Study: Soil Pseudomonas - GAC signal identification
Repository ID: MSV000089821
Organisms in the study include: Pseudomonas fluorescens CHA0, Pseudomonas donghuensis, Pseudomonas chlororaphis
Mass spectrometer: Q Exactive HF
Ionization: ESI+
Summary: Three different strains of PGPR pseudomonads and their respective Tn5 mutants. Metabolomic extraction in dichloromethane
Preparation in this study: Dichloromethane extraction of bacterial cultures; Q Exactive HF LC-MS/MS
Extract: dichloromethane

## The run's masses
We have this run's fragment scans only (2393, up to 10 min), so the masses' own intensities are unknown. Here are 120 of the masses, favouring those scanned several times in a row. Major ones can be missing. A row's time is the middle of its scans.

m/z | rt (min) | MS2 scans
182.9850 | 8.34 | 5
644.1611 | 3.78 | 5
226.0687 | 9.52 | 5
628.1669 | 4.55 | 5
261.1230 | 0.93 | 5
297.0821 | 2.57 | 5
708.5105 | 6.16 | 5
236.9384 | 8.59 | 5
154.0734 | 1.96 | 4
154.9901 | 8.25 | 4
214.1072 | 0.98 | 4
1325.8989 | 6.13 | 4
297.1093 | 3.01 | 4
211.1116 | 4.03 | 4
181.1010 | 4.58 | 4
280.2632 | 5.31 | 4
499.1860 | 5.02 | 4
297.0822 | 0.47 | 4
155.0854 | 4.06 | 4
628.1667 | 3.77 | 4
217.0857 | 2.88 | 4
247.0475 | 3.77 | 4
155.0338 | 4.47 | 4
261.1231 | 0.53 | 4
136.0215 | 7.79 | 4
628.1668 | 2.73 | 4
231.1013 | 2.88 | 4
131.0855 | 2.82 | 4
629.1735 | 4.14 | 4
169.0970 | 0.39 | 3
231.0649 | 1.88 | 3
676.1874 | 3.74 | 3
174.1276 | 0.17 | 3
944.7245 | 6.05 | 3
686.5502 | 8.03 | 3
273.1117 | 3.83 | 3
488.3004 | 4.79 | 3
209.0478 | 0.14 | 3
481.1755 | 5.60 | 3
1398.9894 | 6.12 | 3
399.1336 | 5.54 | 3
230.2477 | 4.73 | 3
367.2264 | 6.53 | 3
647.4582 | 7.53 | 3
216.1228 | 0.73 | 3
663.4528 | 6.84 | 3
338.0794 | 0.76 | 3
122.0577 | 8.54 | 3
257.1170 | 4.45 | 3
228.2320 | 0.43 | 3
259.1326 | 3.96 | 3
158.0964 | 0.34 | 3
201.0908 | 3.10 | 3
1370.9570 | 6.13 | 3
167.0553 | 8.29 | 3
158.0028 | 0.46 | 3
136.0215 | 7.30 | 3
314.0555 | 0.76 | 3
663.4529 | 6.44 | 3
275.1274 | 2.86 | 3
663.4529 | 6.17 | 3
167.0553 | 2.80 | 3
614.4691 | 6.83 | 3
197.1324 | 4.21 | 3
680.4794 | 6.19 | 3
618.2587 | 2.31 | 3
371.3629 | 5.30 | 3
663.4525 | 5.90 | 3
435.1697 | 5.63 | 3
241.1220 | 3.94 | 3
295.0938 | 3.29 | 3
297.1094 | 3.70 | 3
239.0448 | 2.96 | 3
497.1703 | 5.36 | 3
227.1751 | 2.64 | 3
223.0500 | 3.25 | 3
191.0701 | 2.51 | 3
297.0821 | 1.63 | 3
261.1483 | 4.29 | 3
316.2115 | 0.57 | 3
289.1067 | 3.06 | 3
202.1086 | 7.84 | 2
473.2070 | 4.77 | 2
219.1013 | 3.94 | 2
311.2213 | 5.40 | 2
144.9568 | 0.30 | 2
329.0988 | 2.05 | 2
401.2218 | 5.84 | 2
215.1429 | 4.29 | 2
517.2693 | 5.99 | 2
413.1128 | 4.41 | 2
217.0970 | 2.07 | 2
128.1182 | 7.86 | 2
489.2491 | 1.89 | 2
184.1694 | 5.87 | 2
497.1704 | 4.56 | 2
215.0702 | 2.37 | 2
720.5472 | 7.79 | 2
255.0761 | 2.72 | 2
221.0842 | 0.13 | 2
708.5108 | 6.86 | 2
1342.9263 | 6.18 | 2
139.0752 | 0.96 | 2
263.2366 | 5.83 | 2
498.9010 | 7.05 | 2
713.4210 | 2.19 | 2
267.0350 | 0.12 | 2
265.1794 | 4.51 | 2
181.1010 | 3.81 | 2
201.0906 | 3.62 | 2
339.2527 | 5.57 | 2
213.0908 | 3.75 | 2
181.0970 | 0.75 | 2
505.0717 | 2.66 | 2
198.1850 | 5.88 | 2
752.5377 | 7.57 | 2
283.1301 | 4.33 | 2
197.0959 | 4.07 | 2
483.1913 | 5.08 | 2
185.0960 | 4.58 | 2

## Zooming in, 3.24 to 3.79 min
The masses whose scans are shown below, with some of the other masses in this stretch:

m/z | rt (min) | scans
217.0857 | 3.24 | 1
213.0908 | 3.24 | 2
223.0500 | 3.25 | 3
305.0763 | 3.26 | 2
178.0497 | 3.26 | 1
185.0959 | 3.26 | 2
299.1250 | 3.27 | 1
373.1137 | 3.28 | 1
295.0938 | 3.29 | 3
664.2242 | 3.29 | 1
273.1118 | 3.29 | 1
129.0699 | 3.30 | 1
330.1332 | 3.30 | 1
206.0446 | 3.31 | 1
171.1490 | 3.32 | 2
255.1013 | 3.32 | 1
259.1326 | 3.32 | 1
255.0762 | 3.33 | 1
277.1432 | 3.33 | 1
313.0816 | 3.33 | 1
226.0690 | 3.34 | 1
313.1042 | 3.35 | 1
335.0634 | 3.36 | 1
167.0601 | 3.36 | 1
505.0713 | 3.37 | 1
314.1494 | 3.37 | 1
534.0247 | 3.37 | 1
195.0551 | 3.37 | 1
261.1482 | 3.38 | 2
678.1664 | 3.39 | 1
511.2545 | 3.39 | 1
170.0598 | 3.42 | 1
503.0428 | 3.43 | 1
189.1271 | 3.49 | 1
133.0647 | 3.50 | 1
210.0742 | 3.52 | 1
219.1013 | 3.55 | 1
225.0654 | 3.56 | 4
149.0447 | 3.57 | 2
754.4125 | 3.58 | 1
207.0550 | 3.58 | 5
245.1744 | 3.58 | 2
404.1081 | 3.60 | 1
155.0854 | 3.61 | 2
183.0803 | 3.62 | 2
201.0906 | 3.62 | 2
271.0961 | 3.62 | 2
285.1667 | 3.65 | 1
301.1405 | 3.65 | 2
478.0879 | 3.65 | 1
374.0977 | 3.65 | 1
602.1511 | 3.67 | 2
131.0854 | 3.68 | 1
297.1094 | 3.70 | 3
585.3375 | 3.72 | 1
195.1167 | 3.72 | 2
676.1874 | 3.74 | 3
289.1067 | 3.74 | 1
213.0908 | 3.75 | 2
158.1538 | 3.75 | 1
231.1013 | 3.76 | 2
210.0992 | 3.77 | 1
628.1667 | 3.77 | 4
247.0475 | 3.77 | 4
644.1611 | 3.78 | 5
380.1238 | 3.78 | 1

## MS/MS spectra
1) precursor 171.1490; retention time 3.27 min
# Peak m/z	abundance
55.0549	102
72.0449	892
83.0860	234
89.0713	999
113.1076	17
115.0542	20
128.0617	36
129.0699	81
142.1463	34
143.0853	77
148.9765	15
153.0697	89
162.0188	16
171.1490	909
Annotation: C9H19N2O+; most likely C9H18N2O as [M+H]+. No structure assigned. Estimated probability 0.89.
Peak assignments: m/z 55.0549 C4H7+ | m/z 72.0449 C3H6NO+ | m/z 83.0860 C6H11+ | m/z 89.0713 C3H9N2O+ | m/z 171.1490 C9H19N2O+ (precursor)
Possible structures for C9H18N2O [M+H]+ (probability): 0.28 3-Cyclohexyl-1,1-dimethylurea, CN(C)C(=O)NC1CCCCC1 | 0.72 not listed

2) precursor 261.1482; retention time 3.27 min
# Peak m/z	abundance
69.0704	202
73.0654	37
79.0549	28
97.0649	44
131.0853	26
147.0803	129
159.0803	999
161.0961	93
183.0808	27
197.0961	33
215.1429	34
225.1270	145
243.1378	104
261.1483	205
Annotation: Composition C16H21O3+; not identified further. Estimated probability 1.00.
Peak assignments: m/z 69.0704 C5H9+ | m/z 97.0649 C6H9O+ | m/z 147.0803 C10H11O+ | m/z 159.0803 C11H11O+ | m/z 161.0961 C11H13O+ | m/z 225.1270 C16H17O+ | m/z 243.1378 C16H19O2+ | m/z 261.1483 C16H21O3+ (precursor)

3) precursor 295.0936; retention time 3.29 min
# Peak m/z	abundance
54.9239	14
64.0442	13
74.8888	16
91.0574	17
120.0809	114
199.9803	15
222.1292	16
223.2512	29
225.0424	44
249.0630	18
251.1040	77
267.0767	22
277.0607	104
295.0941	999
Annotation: Mass differences fit CO2 to 251.1040. Small ions: 120.0809 C8H10N+.

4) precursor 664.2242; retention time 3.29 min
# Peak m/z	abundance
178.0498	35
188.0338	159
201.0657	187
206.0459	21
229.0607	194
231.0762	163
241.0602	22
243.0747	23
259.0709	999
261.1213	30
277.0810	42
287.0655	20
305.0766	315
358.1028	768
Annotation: No confident match or formula.

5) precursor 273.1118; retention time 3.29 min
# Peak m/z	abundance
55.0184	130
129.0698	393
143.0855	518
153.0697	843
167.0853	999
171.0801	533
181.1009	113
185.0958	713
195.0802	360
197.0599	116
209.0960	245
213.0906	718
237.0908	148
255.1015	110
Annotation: C16H17O4+; most likely C16H16O4 as [M+H]+. No structure assigned. Estimated probability 0.82.
Peak assignments: m/z 55.0184 C3H3O+ | m/z 129.0698 C10H9+ | m/z 143.0855 C11H11+ | m/z 153.0697 C12H9+ | m/z 167.0853 C13H11+ | m/z 171.0801 C12H11O+ | m/z 181.1009 C14H13+ | m/z 185.0958 C13H13O+ | m/z 195.0802 C14H11O+ | m/z 197.0599 C13H9O2+ | m/z 209.0960 C15H13O+ | m/z 213.0906 C14H13O2+ | m/z 237.0908 C16H13O2+ | m/z 255.1015 C16H15O3+

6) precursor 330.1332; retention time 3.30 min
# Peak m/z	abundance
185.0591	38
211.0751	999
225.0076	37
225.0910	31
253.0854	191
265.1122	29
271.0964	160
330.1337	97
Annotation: Composition C18H20NO5+; not identified further. Estimated probability 0.95.
Peak assignments: m/z 211.0751 C14H11O2+ | m/z 253.0854 C16H13O3+ | m/z 271.0964 C16H15O4+ | m/z 330.1337 C18H20NO5+ (precursor)

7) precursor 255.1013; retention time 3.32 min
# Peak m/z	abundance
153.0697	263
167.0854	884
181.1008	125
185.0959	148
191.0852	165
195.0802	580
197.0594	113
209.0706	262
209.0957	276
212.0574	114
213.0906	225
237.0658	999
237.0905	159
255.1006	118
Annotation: Comes out with scan 5, and the two masses fit one molecule, C16H16O4, as [M+H]+ there and [M+H-H2O]+ here. That would make the ion C16H15O3+.
Peak assignments: m/z 153.0697 C12H9+ | m/z 167.0854 C13H11+ | m/z 181.1008 C14H13+ | m/z 185.0959 C13H13O+ | m/z 191.0852 C15H11+ | m/z 195.0802 C14H11O+ | m/z 197.0594 C13H9O2+ | m/z 209.0957 C15H13O+ | m/z 213.0906 C14H13O2+ | m/z 237.0905 C16H13O2+ | m/z 255.1006 C16H15O3+ (precursor)

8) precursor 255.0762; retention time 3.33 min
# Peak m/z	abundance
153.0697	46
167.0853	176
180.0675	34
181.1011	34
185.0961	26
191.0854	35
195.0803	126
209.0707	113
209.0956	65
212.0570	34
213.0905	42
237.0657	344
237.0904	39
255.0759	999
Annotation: C14H11N2O3+; most likely C14H10N2O3 as [M+H]+. No structure assigned. Estimated probability 0.97.
Peak assignments: m/z 153.0697 C12H9+ | m/z 167.0853 C13H11+ | m/z 180.0675 C12H8N2+• | m/z 209.0707 C13H9N2O+ | m/z 237.0657 C14H9N2O2+ | m/z 255.0759 C14H11N2O3+ (precursor)
Possible structures for C14H10N2O3 [M+H]+ (probability): 0.14 6-methoxyphenazine-1-carboxylic acid, COc1cccc2nc3c(C(=O)O)cccc3nc12 | 0.03 6-(hydroxymethyl)phenazine-1-carboxylic acid, O=C(O)c1cccc2nc3c(CO)cccc3nc12 | 0.83 not listed

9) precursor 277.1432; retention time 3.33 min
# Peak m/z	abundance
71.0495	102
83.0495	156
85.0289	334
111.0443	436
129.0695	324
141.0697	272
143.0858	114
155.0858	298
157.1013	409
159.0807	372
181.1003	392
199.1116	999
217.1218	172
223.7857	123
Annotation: Composition C16H21O4+; not identified further. Estimated probability 0.99.
Peak assignments: m/z 71.0495 C4H7O+ | m/z 83.0495 C5H7O+ | m/z 85.0289 C4H5O2+ | m/z 111.0443 C6H7O2+ | m/z 129.0695 C10H9+ | m/z 141.0697 C11H9+ | m/z 143.0858 C11H11+ | m/z 155.0858 C12H11+ | m/z 157.1013 C12H13+ | m/z 159.0807 C11H11O+ | m/z 199.1116 C14H15O+ | m/z 217.1218 C14H17O2+

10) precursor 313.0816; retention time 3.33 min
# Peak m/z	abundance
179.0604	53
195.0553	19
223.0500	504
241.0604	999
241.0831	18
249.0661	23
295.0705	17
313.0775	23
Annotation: C16H13N2O5+; most likely C16H12N2O5 as [M+H]+. No structure assigned. Estimated probability 0.95.
Peak assignments: m/z 179.0604 C12H7N2+ | m/z 223.0500 C13H7N2O2+ | m/z 241.0604 C13H9N2O3+
Possible structures for C16H12N2O5 [M+H]+ (probability): 0.34 ethyl N-(3-nitro-9-oxofluoren-2-yl)carbamate, CCOC(=O)Nc1cc2c(cc1[N+](=O)[O-])-c1ccccc1C2=O | 0.66 not listed

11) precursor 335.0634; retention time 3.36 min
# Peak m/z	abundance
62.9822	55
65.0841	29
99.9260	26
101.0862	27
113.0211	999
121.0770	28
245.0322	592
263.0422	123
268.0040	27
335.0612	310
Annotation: Comes out with scan 10, and the two masses fit one molecule, C16H12N2O5, as [M+H]+ there and [M+Na]+ here. That would make the ion C16H12N2NaO5+.

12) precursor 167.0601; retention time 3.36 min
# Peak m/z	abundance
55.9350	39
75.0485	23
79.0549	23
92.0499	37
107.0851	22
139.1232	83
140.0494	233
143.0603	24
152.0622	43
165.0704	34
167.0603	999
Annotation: Composition C11H7N2+; not identified further. Possibly formed in the source.

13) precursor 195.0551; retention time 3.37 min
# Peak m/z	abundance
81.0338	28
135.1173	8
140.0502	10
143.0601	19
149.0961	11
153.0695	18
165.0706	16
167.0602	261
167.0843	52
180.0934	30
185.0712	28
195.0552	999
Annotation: C12H7N2O+; most likely C12H6N2O as [M+H]+. No structure assigned. Estimated probability 0.74.
Peak assignments: m/z 167.0602 C11H7N2+ | m/z 195.0552 C12H7N2O+ (precursor)

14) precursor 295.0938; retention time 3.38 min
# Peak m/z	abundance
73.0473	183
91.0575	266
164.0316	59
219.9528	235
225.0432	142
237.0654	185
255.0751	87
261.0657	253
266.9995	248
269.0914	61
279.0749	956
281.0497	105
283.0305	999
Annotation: Appears at about the same time as scan 5, and together they fit one molecule, C16H16O4, as [M+H]+ there and [M+Na]+ here. The ion is then C16H16NaO4+.

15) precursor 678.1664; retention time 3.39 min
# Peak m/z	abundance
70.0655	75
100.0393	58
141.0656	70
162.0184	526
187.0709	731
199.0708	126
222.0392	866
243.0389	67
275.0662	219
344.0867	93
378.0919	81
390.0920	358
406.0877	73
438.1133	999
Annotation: Small ions: 141.0656 C6H9N2O2+, 100.0393 C4H6NO2+, 70.0655 C4H8N+.

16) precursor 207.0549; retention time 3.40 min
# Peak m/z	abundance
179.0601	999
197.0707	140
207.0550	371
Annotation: C13H8N2O2, seen as [M+H-H2O]+; assigned to phenazine-1-carboxylic acid, O=C(O)c1cccc2nc3ccccc3nc12. Estimated probability 0.96.
Peak assignments: m/z 179.0601 C12H7N2+ | m/z 207.0550 C13H7N2O+ (precursor)
Possible structures for C13H8N2O2 [M+H-H2O]+ (probability): 0.96 phenazine-1-carboxylic acid, O=C(O)c1cccc2nc3ccccc3nc12 | 0.04 not listed

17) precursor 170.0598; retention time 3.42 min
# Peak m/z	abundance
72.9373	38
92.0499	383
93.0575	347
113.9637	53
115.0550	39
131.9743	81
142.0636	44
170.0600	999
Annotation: Composition C11H8NO+; not identified further.

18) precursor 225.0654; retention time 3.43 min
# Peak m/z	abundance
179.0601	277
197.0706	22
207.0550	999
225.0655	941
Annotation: Likely phenazine-1-carboxylic acid, O=C(O)c1cccc2nc3ccccc3nc12 (C13H8N2O2, [M+H]+). Estimated probability 0.90. Likely class: Diazanaphthalenes.
Peak assignments: m/z 179.0601 C12H7N2+ | m/z 207.0550 C13H7N2O+ | m/z 225.0655 C13H9N2O2+ (precursor)
Possible structures for C13H8N2O2 [M+H]+ (probability): 0.90 phenazine-1-carboxylic acid, O=C(O)c1cccc2nc3ccccc3nc12 | 0.10 not listed

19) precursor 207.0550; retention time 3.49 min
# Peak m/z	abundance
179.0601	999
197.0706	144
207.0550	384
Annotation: C13H8N2O2, seen as [M+H-H2O]+; assigned to phenazine-1-carboxylic acid, O=C(O)c1cccc2nc3ccccc3nc12. Estimated probability 0.96.
Peak assignments: m/z 179.0601 C12H7N2+ | m/z 207.0550 C13H7N2O+ (precursor)
Possible structures for C13H8N2O2 [M+H-H2O]+ (probability): 0.96 phenazine-1-carboxylic acid, O=C(O)c1cccc2nc3ccccc3nc12 | 0.04 not listed

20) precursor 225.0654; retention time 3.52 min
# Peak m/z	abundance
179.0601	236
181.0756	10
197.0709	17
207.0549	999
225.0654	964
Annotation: Likely phenazine-1-carboxylic acid, O=C(O)c1cccc2nc3ccccc3nc12 (C13H8N2O2, [M+H]+). Estimated probability 0.90. Likely class: Diazanaphthalenes.
Peak assignments: m/z 179.0601 C12H7N2+ | m/z 207.0549 C13H7N2O+ | m/z 225.0654 C13H9N2O2+ (precursor)
Possible structures for C13H8N2O2 [M+H]+ (probability): 0.90 phenazine-1-carboxylic acid, O=C(O)c1cccc2nc3ccccc3nc12 | 0.10 not listed

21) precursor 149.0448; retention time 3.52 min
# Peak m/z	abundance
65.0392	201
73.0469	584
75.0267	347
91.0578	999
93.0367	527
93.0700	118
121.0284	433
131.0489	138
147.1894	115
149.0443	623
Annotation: No annotation.

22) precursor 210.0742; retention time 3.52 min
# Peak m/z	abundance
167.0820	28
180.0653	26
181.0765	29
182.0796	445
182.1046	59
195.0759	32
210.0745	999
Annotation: Mass differences fit CO to 182.0796.

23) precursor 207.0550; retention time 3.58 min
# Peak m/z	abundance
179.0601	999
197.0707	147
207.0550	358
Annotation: C13H8N2O2, seen as [M+H-H2O]+; assigned to phenazine-1-carboxylic acid, O=C(O)c1cccc2nc3ccccc3nc12. Estimated probability 0.96.
Peak assignments: m/z 179.0601 C12H7N2+ | m/z 207.0550 C13H7N2O+ (precursor)
Possible structures for C13H8N2O2 [M+H-H2O]+ (probability): 0.96 phenazine-1-carboxylic acid, O=C(O)c1cccc2nc3ccccc3nc12 | 0.04 not listed

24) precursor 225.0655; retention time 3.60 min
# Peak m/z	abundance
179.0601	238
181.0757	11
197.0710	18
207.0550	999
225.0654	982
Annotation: Likely phenazine-1-carboxylic acid, O=C(O)c1cccc2nc3ccccc3nc12 (C13H8N2O2, [M+H]+). Estimated probability 0.90. Likely class: Diazanaphthalenes.
Peak assignments: m/z 179.0601 C12H7N2+ | m/z 207.0550 C13H7N2O+ | m/z 225.0654 C13H9N2O2+ (precursor)
Possible structures for C13H8N2O2 [M+H]+ (probability): 0.90 phenazine-1-carboxylic acid, O=C(O)c1cccc2nc3ccccc3nc12 | 0.10 not listed

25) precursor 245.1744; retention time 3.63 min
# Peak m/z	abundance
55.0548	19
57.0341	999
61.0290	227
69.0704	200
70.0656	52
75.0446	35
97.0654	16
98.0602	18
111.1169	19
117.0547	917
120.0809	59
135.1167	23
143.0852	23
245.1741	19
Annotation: C13H25O4+; most likely C13H24O4 as [M+H]+. No structure assigned. Estimated probability 0.89.
Peak assignments: m/z 57.0341 C3H5O+ | m/z 61.0290 C2H5O2+ | m/z 69.0704 C5H9+ | m/z 117.0547 C5H9O3+ | m/z 245.1741 C13H25O4+ (precursor)

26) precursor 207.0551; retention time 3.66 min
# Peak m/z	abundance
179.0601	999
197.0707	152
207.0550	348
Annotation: C13H8N2O2, seen as [M+H-H2O]+; assigned to phenazine-1-carboxylic acid, O=C(O)c1cccc2nc3ccccc3nc12. Estimated probability 0.96.
Peak assignments: m/z 179.0601 C12H7N2+ | m/z 207.0550 C13H7N2O+ (precursor)
Possible structures for C13H8N2O2 [M+H-H2O]+ (probability): 0.96 phenazine-1-carboxylic acid, O=C(O)c1cccc2nc3ccccc3nc12 | 0.04 not listed

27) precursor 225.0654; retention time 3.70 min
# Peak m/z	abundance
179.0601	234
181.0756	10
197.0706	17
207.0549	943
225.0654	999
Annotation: Likely phenazine-1-carboxylic acid, O=C(O)c1cccc2nc3ccccc3nc12 (C13H8N2O2, [M+H]+). Estimated probability 0.90. Likely class: Diazanaphthalenes.
Peak assignments: m/z 179.0601 C12H7N2+ | m/z 207.0549 C13H7N2O+ | m/z 225.0654 C13H9N2O2+ (precursor)
Possible structures for C13H8N2O2 [M+H]+ (probability): 0.90 phenazine-1-carboxylic acid, O=C(O)c1cccc2nc3ccccc3nc12 | 0.10 not listed

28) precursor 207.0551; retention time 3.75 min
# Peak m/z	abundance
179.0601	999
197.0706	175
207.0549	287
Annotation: C13H8N2O2, seen as [M+H-H2O]+; assigned to phenazine-1-carboxylic acid, O=C(O)c1cccc2nc3ccccc3nc12. Estimated probability 0.96.
Peak assignments: m/z 179.0601 C12H7N2+ | m/z 207.0549 C13H7N2O+ (precursor)
Possible structures for C13H8N2O2 [M+H-H2O]+ (probability): 0.96 phenazine-1-carboxylic acid, O=C(O)c1cccc2nc3ccccc3nc12 | 0.04 not listed

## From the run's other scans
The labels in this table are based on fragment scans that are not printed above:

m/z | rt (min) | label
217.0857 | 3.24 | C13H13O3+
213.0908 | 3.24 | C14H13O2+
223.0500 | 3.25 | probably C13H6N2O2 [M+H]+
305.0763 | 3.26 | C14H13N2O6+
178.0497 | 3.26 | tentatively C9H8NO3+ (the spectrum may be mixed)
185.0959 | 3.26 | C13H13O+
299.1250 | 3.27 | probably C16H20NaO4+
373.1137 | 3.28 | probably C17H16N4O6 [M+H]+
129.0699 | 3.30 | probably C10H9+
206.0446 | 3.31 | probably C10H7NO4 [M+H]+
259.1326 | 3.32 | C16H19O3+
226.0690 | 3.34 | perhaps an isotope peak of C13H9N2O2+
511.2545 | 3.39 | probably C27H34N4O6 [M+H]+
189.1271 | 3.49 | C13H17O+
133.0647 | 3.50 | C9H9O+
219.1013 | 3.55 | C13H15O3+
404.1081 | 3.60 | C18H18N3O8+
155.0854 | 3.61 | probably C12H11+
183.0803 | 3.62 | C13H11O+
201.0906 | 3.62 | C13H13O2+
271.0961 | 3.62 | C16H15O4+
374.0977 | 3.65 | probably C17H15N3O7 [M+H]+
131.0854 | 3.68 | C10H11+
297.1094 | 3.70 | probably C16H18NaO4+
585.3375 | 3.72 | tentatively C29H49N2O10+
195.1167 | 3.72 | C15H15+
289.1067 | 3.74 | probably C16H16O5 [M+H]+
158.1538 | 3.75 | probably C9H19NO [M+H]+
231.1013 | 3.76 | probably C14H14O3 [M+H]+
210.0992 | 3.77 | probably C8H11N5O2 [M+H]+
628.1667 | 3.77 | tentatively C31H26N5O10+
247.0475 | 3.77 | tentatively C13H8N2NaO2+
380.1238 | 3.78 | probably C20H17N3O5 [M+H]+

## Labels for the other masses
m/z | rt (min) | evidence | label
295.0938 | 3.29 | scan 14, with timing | probably [M+Na]+ of the molecule that gives 273.1118 (C16H16O4)
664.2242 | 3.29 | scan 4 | unknown
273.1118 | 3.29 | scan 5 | probably C16H16O4 [M+H]+
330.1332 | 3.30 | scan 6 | C18H20NO5+
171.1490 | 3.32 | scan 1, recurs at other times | probably C9H18N2O [M+H]+ (perhaps background, or a peak's tail)
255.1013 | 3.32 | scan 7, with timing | probably [M+H-H2O]+ of the molecule that gives 273.1118 (C16H16O4)
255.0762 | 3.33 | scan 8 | probably C14H10N2O3 [M+H]+
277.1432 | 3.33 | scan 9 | C16H21O4+
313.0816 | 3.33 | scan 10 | probably C16H12N2O5 [M+H]+
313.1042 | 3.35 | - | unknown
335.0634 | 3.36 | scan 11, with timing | probably [M+Na]+ of the molecule that gives 313.0816 (C16H12N2O5)
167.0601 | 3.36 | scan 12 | probably C11H7N2+
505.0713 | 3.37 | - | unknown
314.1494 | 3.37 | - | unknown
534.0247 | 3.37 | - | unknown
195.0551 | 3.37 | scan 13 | probably C12H6N2O [M+H]+
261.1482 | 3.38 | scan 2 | C16H21O3+
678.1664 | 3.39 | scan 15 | unknown
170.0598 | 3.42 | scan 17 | probably C11H8NO+
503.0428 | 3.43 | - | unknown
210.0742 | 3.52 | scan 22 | unknown
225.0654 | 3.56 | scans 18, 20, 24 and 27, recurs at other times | likely phenazine-1-carboxylic acid, C13H8N2O2 [M+H]+ (perhaps background, or a peak's tail)
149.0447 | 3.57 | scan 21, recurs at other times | unknown (perhaps background, or a peak's tail)
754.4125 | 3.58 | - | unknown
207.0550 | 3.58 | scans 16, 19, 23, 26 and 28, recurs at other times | phenazine-1-carboxylic acid, C13H8N2O2 [M+H-H2O]+ (perhaps background, or a peak's tail)
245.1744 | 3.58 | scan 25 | probably C13H24O4 [M+H]+
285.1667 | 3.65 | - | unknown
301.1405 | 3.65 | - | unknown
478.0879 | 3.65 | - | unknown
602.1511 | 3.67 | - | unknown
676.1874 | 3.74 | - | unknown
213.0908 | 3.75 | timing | probably [M+H-H2O]+ of the molecule that gives 231.1013 (C14H14O3)
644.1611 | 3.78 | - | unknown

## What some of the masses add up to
- At 3.29 min, 3 masses probably come from one molecule, C16H16O4: 273.1118 [M+H]+, 295.0938 [M+Na]+ and 255.1013 [M+H-H2O]+.
- At 3.33 min, 2 masses probably come from one molecule, C16H12N2O5: 313.0816 [M+H]+ and 335.0634 [M+Na]+.
- At 3.76 min, 2 masses probably come from one molecule, C14H14O3: 231.1013 [M+H]+ and 213.0908 [M+H-H2O]+.